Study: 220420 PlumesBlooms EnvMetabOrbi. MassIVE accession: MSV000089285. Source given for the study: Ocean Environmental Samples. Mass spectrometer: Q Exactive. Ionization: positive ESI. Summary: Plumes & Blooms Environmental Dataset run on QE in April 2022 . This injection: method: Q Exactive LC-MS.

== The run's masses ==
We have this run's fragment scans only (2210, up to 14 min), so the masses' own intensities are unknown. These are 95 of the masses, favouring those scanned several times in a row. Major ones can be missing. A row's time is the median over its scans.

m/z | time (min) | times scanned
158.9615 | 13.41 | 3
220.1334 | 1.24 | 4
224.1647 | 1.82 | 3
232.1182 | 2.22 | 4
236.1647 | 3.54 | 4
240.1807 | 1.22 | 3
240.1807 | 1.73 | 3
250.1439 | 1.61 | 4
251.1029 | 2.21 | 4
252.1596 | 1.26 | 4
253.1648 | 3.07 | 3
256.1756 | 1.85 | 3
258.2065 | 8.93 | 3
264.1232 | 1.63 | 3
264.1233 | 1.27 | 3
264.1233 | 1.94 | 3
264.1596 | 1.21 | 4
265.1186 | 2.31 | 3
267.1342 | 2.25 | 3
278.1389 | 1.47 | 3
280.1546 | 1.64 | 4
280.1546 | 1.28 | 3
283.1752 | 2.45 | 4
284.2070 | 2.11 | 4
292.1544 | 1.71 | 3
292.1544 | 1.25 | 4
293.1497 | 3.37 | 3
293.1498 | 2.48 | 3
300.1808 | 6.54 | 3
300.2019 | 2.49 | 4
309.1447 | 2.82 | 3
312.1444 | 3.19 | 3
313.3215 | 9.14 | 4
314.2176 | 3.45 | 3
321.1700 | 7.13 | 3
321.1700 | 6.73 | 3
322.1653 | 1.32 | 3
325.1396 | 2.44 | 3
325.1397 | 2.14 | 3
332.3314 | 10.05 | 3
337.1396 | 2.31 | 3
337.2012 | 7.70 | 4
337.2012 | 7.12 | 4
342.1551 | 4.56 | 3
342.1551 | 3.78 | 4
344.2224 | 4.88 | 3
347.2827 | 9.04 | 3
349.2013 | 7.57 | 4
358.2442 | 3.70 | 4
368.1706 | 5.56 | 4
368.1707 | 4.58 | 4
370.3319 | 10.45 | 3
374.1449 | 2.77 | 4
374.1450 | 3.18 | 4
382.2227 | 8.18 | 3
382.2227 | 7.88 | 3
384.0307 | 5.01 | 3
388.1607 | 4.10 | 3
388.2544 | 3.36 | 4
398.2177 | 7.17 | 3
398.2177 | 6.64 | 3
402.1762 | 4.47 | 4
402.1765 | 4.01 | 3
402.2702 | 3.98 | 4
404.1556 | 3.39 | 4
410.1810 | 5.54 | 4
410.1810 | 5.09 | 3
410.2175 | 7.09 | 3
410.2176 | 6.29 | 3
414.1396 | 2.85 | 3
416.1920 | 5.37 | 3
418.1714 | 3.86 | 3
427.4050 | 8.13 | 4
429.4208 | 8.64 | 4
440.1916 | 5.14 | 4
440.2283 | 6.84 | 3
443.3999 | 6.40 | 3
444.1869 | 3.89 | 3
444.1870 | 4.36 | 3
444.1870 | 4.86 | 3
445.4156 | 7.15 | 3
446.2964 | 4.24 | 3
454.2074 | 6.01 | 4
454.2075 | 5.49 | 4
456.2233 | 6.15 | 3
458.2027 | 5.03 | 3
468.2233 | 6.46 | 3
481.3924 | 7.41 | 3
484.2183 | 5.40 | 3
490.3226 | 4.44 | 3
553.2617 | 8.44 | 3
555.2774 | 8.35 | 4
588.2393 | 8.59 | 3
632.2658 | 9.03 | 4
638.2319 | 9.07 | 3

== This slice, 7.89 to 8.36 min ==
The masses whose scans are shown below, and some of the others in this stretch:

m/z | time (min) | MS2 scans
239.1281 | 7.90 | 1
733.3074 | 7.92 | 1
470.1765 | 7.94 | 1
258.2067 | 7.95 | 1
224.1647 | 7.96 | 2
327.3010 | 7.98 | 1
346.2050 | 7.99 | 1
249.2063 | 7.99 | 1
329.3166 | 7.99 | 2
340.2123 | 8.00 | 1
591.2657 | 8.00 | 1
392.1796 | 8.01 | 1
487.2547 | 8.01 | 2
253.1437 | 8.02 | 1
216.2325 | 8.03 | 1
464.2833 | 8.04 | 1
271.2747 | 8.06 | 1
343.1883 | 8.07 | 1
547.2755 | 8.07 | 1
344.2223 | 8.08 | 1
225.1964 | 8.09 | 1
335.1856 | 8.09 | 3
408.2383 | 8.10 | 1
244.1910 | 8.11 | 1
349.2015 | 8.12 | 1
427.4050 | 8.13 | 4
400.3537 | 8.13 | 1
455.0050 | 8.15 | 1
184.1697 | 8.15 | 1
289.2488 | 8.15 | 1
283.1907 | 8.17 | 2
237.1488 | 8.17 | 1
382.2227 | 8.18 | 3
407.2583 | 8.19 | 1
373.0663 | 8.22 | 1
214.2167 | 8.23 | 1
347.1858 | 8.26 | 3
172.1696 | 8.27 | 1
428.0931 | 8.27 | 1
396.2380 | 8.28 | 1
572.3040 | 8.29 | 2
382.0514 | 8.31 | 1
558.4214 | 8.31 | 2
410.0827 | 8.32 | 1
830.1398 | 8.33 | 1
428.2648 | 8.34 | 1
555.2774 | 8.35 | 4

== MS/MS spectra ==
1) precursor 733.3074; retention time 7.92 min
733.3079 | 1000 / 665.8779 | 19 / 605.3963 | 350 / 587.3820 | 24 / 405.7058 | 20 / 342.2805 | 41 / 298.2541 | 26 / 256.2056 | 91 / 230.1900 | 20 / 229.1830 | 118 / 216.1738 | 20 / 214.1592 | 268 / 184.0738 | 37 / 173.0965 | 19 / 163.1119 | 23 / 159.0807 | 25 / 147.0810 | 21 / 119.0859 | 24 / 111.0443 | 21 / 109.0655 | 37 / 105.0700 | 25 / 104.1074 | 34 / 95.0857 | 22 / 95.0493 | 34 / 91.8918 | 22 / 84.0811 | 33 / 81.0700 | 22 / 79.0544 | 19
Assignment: By mass alone: 163.1119 C11H15O+, 119.0859 C9H11+, 111.0443 C6H7O2+, 105.0700 C8H9+, 104.1074 C5H14NO+, 95.0857 C7H11+, 95.0493 C6H7O+, 84.0811 C5H10N+, 81.0700 C6H9+, 79.0544 C6H7+. No confident formula. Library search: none.

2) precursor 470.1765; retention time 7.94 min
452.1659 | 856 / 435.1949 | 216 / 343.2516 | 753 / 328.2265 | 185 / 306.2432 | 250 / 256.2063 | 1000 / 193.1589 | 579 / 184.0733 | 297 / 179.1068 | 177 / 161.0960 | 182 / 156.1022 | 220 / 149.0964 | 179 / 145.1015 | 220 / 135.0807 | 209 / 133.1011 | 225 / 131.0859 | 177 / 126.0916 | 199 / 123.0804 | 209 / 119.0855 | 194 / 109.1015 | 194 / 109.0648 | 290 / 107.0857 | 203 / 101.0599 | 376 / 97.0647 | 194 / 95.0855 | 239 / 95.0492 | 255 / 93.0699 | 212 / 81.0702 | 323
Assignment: Losses from the precursor: H2O to 452.1659. By mass alone: 161.0960 C11H13O+, 156.1022 C8H14NO2+, 149.0964 C10H13O+, 145.1015 C11H13+, 135.0807 C9H11O+, 133.1011 C10H13+, 131.0859 C10H11+, 126.0916 C7H12NO+, 123.0804 C8H11O+, 119.0855 C9H11+, 109.1015 C8H13+, 109.0648 C7H9O+, 107.0857 C8H11+, 101.0599 C5H9O2+, 97.0647 C6H9O+, 95.0855 C7H11+, 95.0492 C6H7O+, 93.0699 C7H9+, 81.0702 C6H9+. Tentative formulas, best first: C23H33ClNO5S+, score 0.20. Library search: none.

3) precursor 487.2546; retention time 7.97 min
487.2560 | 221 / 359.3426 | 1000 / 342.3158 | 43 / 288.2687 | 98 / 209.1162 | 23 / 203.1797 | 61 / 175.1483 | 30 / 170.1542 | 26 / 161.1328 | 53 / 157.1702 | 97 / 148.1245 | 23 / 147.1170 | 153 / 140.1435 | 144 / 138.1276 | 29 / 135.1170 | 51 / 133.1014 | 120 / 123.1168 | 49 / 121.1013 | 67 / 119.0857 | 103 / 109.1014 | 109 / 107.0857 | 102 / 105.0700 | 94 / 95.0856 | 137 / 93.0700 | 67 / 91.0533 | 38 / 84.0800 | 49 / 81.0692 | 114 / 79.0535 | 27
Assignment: Tentative composition C21H41N2NaO7P+. This ion alone may not settle the call.

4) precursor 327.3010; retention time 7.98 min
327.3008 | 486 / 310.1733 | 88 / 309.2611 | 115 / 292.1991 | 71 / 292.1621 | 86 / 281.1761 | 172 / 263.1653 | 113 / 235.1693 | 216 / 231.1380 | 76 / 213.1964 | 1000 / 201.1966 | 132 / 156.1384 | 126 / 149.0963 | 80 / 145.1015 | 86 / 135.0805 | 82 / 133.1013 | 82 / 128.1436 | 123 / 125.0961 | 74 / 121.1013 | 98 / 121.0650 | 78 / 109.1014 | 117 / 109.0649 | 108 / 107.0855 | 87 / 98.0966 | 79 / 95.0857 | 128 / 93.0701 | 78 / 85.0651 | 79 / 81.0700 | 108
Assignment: C19H39N2O2+; most likely C19H38N2O2 as [M+H]+. No structure assigned. A better scan would help confirm this.
Fragment ions: 81.0700 C6H9+ | 85.0651 C5H9O+ | 93.0701 C7H9+ | 95.0857 C7H11+ | 98.0966 C6H12N+ | 107.0855 C8H11+ | 109.0649 C7H9O+ | 109.1014 C8H13+ | 121.0650 C8H9O+ | 121.1013 C9H13+ | 125.0961 C8H13O+ | 128.1436 C8H18N+ | 133.1013 C10H13+ | 135.0805 C9H11O+ | 145.1015 C11H13+ | 149.0963 C10H13O+ | 156.1384 C9H18NO+ | 201.1966 C11H25N2O+ | 213.1964 C12H25N2O+ | 327.3008 C19H39N2O2+ (precursor)

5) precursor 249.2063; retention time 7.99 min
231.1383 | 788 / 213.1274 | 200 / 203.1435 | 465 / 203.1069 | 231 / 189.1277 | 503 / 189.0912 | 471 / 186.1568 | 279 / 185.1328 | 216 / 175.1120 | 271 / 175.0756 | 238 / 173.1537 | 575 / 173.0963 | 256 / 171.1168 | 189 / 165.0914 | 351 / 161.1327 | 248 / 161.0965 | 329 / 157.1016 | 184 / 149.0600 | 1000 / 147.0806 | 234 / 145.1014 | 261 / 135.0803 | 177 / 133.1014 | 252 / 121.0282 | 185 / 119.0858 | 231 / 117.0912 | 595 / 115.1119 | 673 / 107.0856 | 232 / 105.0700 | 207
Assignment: C13H29O4+; most likely C13H28O4 as [M+H]+. No structure assigned. Some main peaks are unassigned, so the spectrum may be mixed.

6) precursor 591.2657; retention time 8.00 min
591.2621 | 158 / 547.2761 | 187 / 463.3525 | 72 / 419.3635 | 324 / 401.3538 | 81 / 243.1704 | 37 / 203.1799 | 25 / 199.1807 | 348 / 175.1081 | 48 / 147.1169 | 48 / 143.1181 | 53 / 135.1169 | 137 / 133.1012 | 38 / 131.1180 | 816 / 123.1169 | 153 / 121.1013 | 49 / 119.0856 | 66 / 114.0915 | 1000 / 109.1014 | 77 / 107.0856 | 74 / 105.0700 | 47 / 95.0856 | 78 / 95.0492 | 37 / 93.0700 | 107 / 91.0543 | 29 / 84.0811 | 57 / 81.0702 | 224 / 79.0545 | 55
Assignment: Losses from the precursor: CO2 to 547.2761. By mass alone: 143.1181 C7H15N2O+, 135.1169 C10H15+, 131.1180 C6H15N2O+, 123.1169 C9H15+, 119.0856 C9H11+, 114.0915 C6H12NO+, 109.1014 C8H13+, 107.0856 C8H11+, 95.0856 C7H11+, 93.0700 C7H9+, 84.0811 C5H10N+, 81.0702 C6H9+, 79.0545 C6H7+. No confident formula. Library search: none.

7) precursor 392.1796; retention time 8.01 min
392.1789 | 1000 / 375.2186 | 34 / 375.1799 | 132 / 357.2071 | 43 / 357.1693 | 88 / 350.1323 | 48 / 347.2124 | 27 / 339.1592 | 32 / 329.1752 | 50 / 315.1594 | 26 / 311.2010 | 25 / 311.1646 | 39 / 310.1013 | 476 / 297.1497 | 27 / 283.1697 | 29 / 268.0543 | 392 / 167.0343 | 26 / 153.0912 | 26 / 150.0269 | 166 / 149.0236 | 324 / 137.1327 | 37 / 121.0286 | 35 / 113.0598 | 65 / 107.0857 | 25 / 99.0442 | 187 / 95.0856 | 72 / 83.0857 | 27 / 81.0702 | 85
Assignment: Losses from the precursor: C3H6 to 350.1323. By mass alone: 153.0912 C9H13O2+, 137.1327 C10H17+, 113.0598 C6H9O2+, 107.0857 C8H11+, 99.0442 C5H7O2+, 95.0856 C7H11+, 83.0857 C6H11+, 81.0702 C6H9+. No confident formula. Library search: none.

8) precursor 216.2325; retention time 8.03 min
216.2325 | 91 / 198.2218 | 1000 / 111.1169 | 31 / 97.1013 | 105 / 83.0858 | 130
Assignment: A weak lead: SPB 13:0;O, C13H29NO, [M+H]+.
Fragment ions: 83.0858 C6H11+ | 97.1013 C7H13+ | 198.2218 C13H28N+ | 216.2325 C13H30NO+ (precursor)

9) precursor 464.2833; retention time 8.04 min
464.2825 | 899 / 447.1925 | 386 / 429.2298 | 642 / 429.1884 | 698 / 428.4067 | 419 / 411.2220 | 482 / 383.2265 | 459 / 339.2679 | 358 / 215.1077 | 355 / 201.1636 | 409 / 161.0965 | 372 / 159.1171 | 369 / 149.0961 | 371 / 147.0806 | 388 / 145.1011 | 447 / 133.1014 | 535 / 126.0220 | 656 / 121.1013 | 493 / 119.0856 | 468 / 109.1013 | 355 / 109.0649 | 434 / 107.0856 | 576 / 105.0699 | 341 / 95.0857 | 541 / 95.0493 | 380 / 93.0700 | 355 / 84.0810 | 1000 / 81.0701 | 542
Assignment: [M+H-2H2O]+ of C26H45NO6S; a weak lead is Taurodeoxycholic acid, CC(CCC(=O)NCCS(=O)(=O)O)C1CCC2C3CCC4CC(O)CCC4(C)C3CC(O)C12C or something close to it. Likely class: Steroids and steroid derivatives.
Fragment ions: 81.0701 C6H9+ | 84.0810 C5H10N+ | 93.0700 C7H9+ | 95.0493 C6H7O+ | 95.0857 C7H11+ | 105.0699 C8H9+ | 107.0856 C8H11+ | 109.0649 C7H9O+ | 109.1013 C8H13+ | 119.0856 C9H11+ | 121.1013 C9H13+ | 126.0220 C2H8NO3S+ | 133.1014 C10H13+ | 145.1011 C11H13+ | 147.0806 C10H11O+ | 149.0961 C10H13O+ | 159.1171 C12H15+ | 161.0965 C11H13O+ | 201.1636 C15H21+ | 215.1077 C14H15O2+ | 339.2679 C24H35O+ | 383.2265 C21H35O4S+ | 464.2825 C26H42NO4S+ (precursor)

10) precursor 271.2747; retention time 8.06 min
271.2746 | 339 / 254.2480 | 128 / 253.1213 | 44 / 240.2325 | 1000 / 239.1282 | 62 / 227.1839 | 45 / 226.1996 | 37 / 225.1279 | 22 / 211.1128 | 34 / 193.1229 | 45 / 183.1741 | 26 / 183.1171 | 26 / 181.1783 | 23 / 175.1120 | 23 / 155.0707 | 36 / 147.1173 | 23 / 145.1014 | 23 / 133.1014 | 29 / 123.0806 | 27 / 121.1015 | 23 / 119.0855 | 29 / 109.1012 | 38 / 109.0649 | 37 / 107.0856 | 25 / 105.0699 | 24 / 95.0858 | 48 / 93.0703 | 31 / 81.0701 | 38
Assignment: [M+H]+ of C16H34N2O; a weak lead is N-[3-(methylamino)propyl]dodecanamide, CCCCCCCCCCCC(=O)NCCCNC or something close to it.
Fragment ions: 95.0858 C7H11+ | 240.2325 C15H30NO+ | 254.2480 C16H32NO+ | 271.2746 C16H35N2O+ (precursor)

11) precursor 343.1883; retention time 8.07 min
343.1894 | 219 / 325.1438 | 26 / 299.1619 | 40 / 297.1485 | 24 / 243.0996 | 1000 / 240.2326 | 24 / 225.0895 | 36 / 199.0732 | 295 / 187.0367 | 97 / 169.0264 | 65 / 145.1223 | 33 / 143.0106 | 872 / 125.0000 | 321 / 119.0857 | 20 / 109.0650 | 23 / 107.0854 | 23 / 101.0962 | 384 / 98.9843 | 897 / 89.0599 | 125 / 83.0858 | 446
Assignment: [M+H]+ of C14H31O7P; best candidate, uncertain: bis(2-butoxyethyl) 2-hydroxyethyl phosphate, CCCCOCCOP(=O)(OCCO)OCCOCCCC. Likely class: Organic phosphoric acids and derivatives.
Ranked candidates for C14H31O7P [M+H]+: bis(2-butoxyethyl) 2-hydroxyethyl phosphate, CCCCOCCOP(=O)(OCCO)OCCOCCCC (0.63) | CCCCOCCOCCOP(=O)(O)OCCOCCCC (in silico) (0.05) | something else (0.32)
Fragment ions: 83.0858 C6H11+ | 89.0599 C4H9O2+ | 98.9843 H4O4P+ | 101.0962 C6H13O+ | 125.0000 C2H6O4P+ | 143.0106 C2H8O5P+ | 169.0264 C4H10O5P+ | 187.0367 C4H12O6P+ | 199.0732 C6H16O5P+ | 243.0996 C8H20O6P+ | 299.1619 C12H28O6P+ | 343.1894 C14H32O7P+ (precursor)

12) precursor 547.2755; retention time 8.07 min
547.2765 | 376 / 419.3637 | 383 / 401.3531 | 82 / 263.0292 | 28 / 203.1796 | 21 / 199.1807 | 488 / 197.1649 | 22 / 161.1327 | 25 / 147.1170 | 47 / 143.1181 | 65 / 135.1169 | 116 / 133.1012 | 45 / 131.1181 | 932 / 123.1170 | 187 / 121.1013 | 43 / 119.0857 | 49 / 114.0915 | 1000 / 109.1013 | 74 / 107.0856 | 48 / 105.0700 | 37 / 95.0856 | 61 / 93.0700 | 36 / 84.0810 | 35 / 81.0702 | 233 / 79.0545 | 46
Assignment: By mass alone: 143.1181 C7H15N2O+, 135.1169 C10H15+, 131.1181 C6H15N2O+, 123.1170 C9H15+, 114.0915 C6H12NO+, 109.1013 C8H13+, 95.0856 C7H11+, 81.0702 C6H9+. No confident formula. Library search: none.

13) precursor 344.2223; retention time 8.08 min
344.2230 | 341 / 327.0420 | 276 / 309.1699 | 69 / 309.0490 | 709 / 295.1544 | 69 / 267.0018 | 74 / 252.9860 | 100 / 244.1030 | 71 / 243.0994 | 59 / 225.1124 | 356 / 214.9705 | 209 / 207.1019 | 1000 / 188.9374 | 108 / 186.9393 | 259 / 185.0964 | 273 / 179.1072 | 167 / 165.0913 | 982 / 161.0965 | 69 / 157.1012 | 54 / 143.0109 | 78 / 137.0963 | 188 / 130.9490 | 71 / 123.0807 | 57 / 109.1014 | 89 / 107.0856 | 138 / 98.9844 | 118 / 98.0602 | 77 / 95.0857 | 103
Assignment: The ion is C21H30NO3+. A better scan would help confirm this.
Fragment ions: 95.0857 C7H11+ | 98.0602 C5H8NO+ | 107.0856 C8H11+ | 109.1014 C8H13+ | 123.0807 C8H11O+ | 137.0963 C9H13O+ | 157.1012 C12H13+ | 161.0965 C11H13O+ | 165.0913 C10H13O2+ | 179.1072 C11H15O2+ | 185.0964 C13H13O+ | 207.1019 C12H15O3+ | 344.2230 C21H30NO3+ (precursor)

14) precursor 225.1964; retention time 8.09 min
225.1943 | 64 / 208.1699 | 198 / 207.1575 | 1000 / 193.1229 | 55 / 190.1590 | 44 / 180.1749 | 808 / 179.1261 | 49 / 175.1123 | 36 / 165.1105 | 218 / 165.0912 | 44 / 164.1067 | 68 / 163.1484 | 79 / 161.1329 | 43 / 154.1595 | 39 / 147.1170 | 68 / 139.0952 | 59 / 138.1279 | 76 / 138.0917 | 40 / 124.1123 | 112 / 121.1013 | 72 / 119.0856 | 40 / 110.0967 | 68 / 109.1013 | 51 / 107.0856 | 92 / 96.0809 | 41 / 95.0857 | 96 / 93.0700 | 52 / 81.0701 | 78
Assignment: The ion is C13H25N2O+.

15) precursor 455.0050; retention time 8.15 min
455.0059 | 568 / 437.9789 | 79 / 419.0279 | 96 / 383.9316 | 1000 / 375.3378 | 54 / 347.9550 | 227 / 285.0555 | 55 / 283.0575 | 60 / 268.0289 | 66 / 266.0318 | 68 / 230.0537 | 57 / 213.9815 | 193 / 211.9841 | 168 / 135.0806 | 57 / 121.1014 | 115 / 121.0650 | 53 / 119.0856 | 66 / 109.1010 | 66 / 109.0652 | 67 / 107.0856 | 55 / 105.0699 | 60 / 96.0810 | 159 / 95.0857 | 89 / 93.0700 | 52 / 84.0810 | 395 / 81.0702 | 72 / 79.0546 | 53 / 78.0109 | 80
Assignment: By mass alone: 135.0806 C9H11O+, 121.1014 C9H13+, 121.0650 C8H9O+, 119.0856 C9H11+, 109.1010 C8H13+, 109.0652 C7H9O+, 107.0856 C8H11+, 105.0699 C8H9+, 96.0810 C6H10N+, 95.0857 C7H11+, 93.0700 C7H9+, 84.0810 C5H10N+, 81.0702 C6H9+, 79.0546 C6H7+. Possible markers: 84.0810 (lysine or pipecolate immonium). No confident formula. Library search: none.

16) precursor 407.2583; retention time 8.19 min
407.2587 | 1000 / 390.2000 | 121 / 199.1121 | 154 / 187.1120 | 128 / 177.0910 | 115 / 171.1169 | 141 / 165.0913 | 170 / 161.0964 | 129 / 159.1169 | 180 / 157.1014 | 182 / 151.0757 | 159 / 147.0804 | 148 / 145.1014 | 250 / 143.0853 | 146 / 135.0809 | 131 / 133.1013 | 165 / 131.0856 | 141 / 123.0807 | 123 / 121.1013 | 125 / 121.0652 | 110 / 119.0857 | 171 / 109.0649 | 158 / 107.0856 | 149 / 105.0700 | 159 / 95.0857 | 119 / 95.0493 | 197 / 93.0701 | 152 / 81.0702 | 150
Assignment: Tentative composition C27H35O3+.
Fragment ions: 81.0702 C6H9+ | 93.0701 C7H9+ | 95.0493 C6H7O+ | 95.0857 C7H11+ | 105.0700 C8H9+ | 107.0856 C8H11+ | 109.0649 C7H9O+ | 119.0857 C9H11+ | 121.0652 C8H9O+ | 121.1013 C9H13+ | 123.0807 C8H11O+ | 131.0856 C10H11+ | 133.1013 C10H13+ | 135.0809 C9H11O+ | 143.0853 C11H11+ | 145.1014 C11H13+ | 147.0804 C10H11O+ | 151.0757 C9H11O2+ | 157.1014 C12H13+ | 159.1169 C12H15+ | 161.0964 C11H13O+ | 165.0913 C10H13O2+ | 171.1169 C13H15+ | 177.0910 C11H13O2+ | 187.1120 C13H15O+ | 199.1121 C14H15O+ | 407.2587 C27H35O3+ (precursor)

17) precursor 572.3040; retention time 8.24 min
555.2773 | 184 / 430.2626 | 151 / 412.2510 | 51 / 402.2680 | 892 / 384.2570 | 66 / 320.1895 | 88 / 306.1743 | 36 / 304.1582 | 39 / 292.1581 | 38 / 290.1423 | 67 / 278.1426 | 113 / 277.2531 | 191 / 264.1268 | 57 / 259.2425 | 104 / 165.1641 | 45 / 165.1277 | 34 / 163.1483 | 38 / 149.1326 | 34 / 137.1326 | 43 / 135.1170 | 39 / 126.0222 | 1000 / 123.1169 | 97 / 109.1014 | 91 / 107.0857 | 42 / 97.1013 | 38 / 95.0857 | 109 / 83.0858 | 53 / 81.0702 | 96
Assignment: Tentative composition C24H50N3O8S2+. This ion alone may not settle the call.
Fragment ions: 81.0702 C6H9+ | 83.0858 C6H11+ | 95.0857 C7H11+ | 107.0857 C8H11+ | 109.1014 C8H13+ | 123.1169 C9H15+ | 126.0222 C2H8NO3S+ | 137.1326 C10H17+ | 165.1641 C12H21+ | 259.2425 C19H31+ | 264.1268 C11H22NO4S+ | 277.2531 C19H33O+ | 278.1426 C12H24NO4S+ | 290.1423 C13H24NO4S+ | 320.1895 C15H30NO4S+ | 384.2570 C21H38NO3S+ | 402.2680 C21H40NO4S+ | 412.2510 C22H38NO4S+ | 430.2626 C22H40NO5S+ | 555.2773 C24H47N2O8S2+

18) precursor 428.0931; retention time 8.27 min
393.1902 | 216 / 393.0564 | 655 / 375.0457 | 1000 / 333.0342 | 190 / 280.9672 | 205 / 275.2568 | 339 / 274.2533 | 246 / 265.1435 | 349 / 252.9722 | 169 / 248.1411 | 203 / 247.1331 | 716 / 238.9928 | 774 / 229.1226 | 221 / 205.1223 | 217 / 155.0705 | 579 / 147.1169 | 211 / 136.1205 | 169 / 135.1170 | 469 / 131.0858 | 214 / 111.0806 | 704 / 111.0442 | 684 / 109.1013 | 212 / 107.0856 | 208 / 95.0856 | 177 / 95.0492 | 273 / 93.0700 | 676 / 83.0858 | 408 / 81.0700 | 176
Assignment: Losses from the precursor: H2O + NH3 to 393.0564. By mass alone: 155.0705 C8H11O3+, 147.1169 C11H15+, 135.1170 C10H15+, 131.0858 C10H11+, 111.0806 C7H11O+, 111.0442 C6H7O2+, 109.1013 C8H13+, 107.0856 C8H11+, 95.0856 C7H11+, 95.0492 C6H7O+, 93.0700 C7H9+, 83.0858 C6H11+, 81.0700 C6H9+. Tentative formulas, best first: C12H24NNaO12P+, score 0.12. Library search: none.

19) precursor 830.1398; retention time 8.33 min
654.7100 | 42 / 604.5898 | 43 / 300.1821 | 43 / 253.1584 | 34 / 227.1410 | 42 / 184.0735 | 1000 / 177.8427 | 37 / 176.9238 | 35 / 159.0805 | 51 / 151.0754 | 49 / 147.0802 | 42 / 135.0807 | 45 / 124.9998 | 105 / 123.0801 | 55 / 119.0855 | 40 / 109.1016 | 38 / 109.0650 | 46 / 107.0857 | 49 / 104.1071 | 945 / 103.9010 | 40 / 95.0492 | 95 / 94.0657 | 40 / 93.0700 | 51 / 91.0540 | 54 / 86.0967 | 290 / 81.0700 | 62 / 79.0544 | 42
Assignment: By mass alone: 123.0801 C8H11O+, 104.1071 C5H14NO+, 95.0492 C6H7O+, 93.0700 C7H9+, 91.0540 C7H7+, 86.0967 C5H12N+, 81.0700 C6H9+. Possible markers: 104.1071 (choline). No confident formula. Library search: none.

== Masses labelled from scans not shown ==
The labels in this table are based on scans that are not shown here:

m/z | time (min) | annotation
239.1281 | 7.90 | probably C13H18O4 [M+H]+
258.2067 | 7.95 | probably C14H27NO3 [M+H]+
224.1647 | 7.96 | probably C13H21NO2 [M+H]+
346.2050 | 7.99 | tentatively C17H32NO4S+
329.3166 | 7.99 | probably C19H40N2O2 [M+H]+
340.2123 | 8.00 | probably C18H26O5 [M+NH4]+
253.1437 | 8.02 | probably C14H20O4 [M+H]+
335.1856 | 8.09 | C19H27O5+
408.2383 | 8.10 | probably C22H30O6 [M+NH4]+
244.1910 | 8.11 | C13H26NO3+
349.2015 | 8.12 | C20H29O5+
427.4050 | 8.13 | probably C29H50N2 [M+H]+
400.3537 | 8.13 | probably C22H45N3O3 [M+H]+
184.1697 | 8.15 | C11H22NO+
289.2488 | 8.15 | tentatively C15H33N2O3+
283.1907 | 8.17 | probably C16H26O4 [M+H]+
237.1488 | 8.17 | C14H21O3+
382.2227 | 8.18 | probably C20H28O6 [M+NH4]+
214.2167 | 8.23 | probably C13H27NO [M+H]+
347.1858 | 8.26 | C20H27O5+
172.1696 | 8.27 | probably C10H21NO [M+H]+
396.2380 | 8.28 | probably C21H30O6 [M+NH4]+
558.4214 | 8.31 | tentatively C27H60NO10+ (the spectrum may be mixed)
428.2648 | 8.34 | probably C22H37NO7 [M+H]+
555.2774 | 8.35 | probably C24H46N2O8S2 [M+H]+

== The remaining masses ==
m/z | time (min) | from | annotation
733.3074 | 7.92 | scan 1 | unknown
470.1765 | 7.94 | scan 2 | unknown
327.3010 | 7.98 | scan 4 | probably C19H38N2O2 [M+H]+
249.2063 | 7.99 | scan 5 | probably C13H28O4 [M+H]+ (the spectrum may be mixed)
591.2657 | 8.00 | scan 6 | unknown
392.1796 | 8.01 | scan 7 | unknown
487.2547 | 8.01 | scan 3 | tentatively C21H41N2NaO7P+
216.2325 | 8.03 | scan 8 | tentatively SPB 13:0;O, C13H29NO [M+H]+
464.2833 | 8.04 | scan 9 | tentatively Taurodeoxycholic acid or an isomer, C26H45NO6S [M+H-2H2O]+
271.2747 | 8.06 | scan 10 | tentatively N-[3-(methylamino)propyl]dodecanamide or an isomer, C16H34N2O [M+H]+, usually a lab contaminant
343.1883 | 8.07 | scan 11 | tentatively bis(2-butoxyethyl) 2-hydroxyethyl phosphate, C14H31O7P [M+H]+, usually a lab contaminant
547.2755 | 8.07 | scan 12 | unknown
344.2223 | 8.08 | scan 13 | probably C21H30NO3+
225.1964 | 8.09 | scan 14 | probably C13H25N2O+
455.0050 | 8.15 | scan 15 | unknown
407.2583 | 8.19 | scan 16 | tentatively C27H35O3+
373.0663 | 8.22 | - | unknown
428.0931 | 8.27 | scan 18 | unknown
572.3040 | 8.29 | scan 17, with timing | probably [M+NH4]+ of the molecule that gives 555.2774 (C24H46N2O8S2)
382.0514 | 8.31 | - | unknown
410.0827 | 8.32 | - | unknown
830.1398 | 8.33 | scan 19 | unknown

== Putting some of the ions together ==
- At 8.35 min, 2 masses probably come from one molecule, C24H46N2O8S2: 555.2774 [M+H]+ and 572.3040 [M+NH4]+.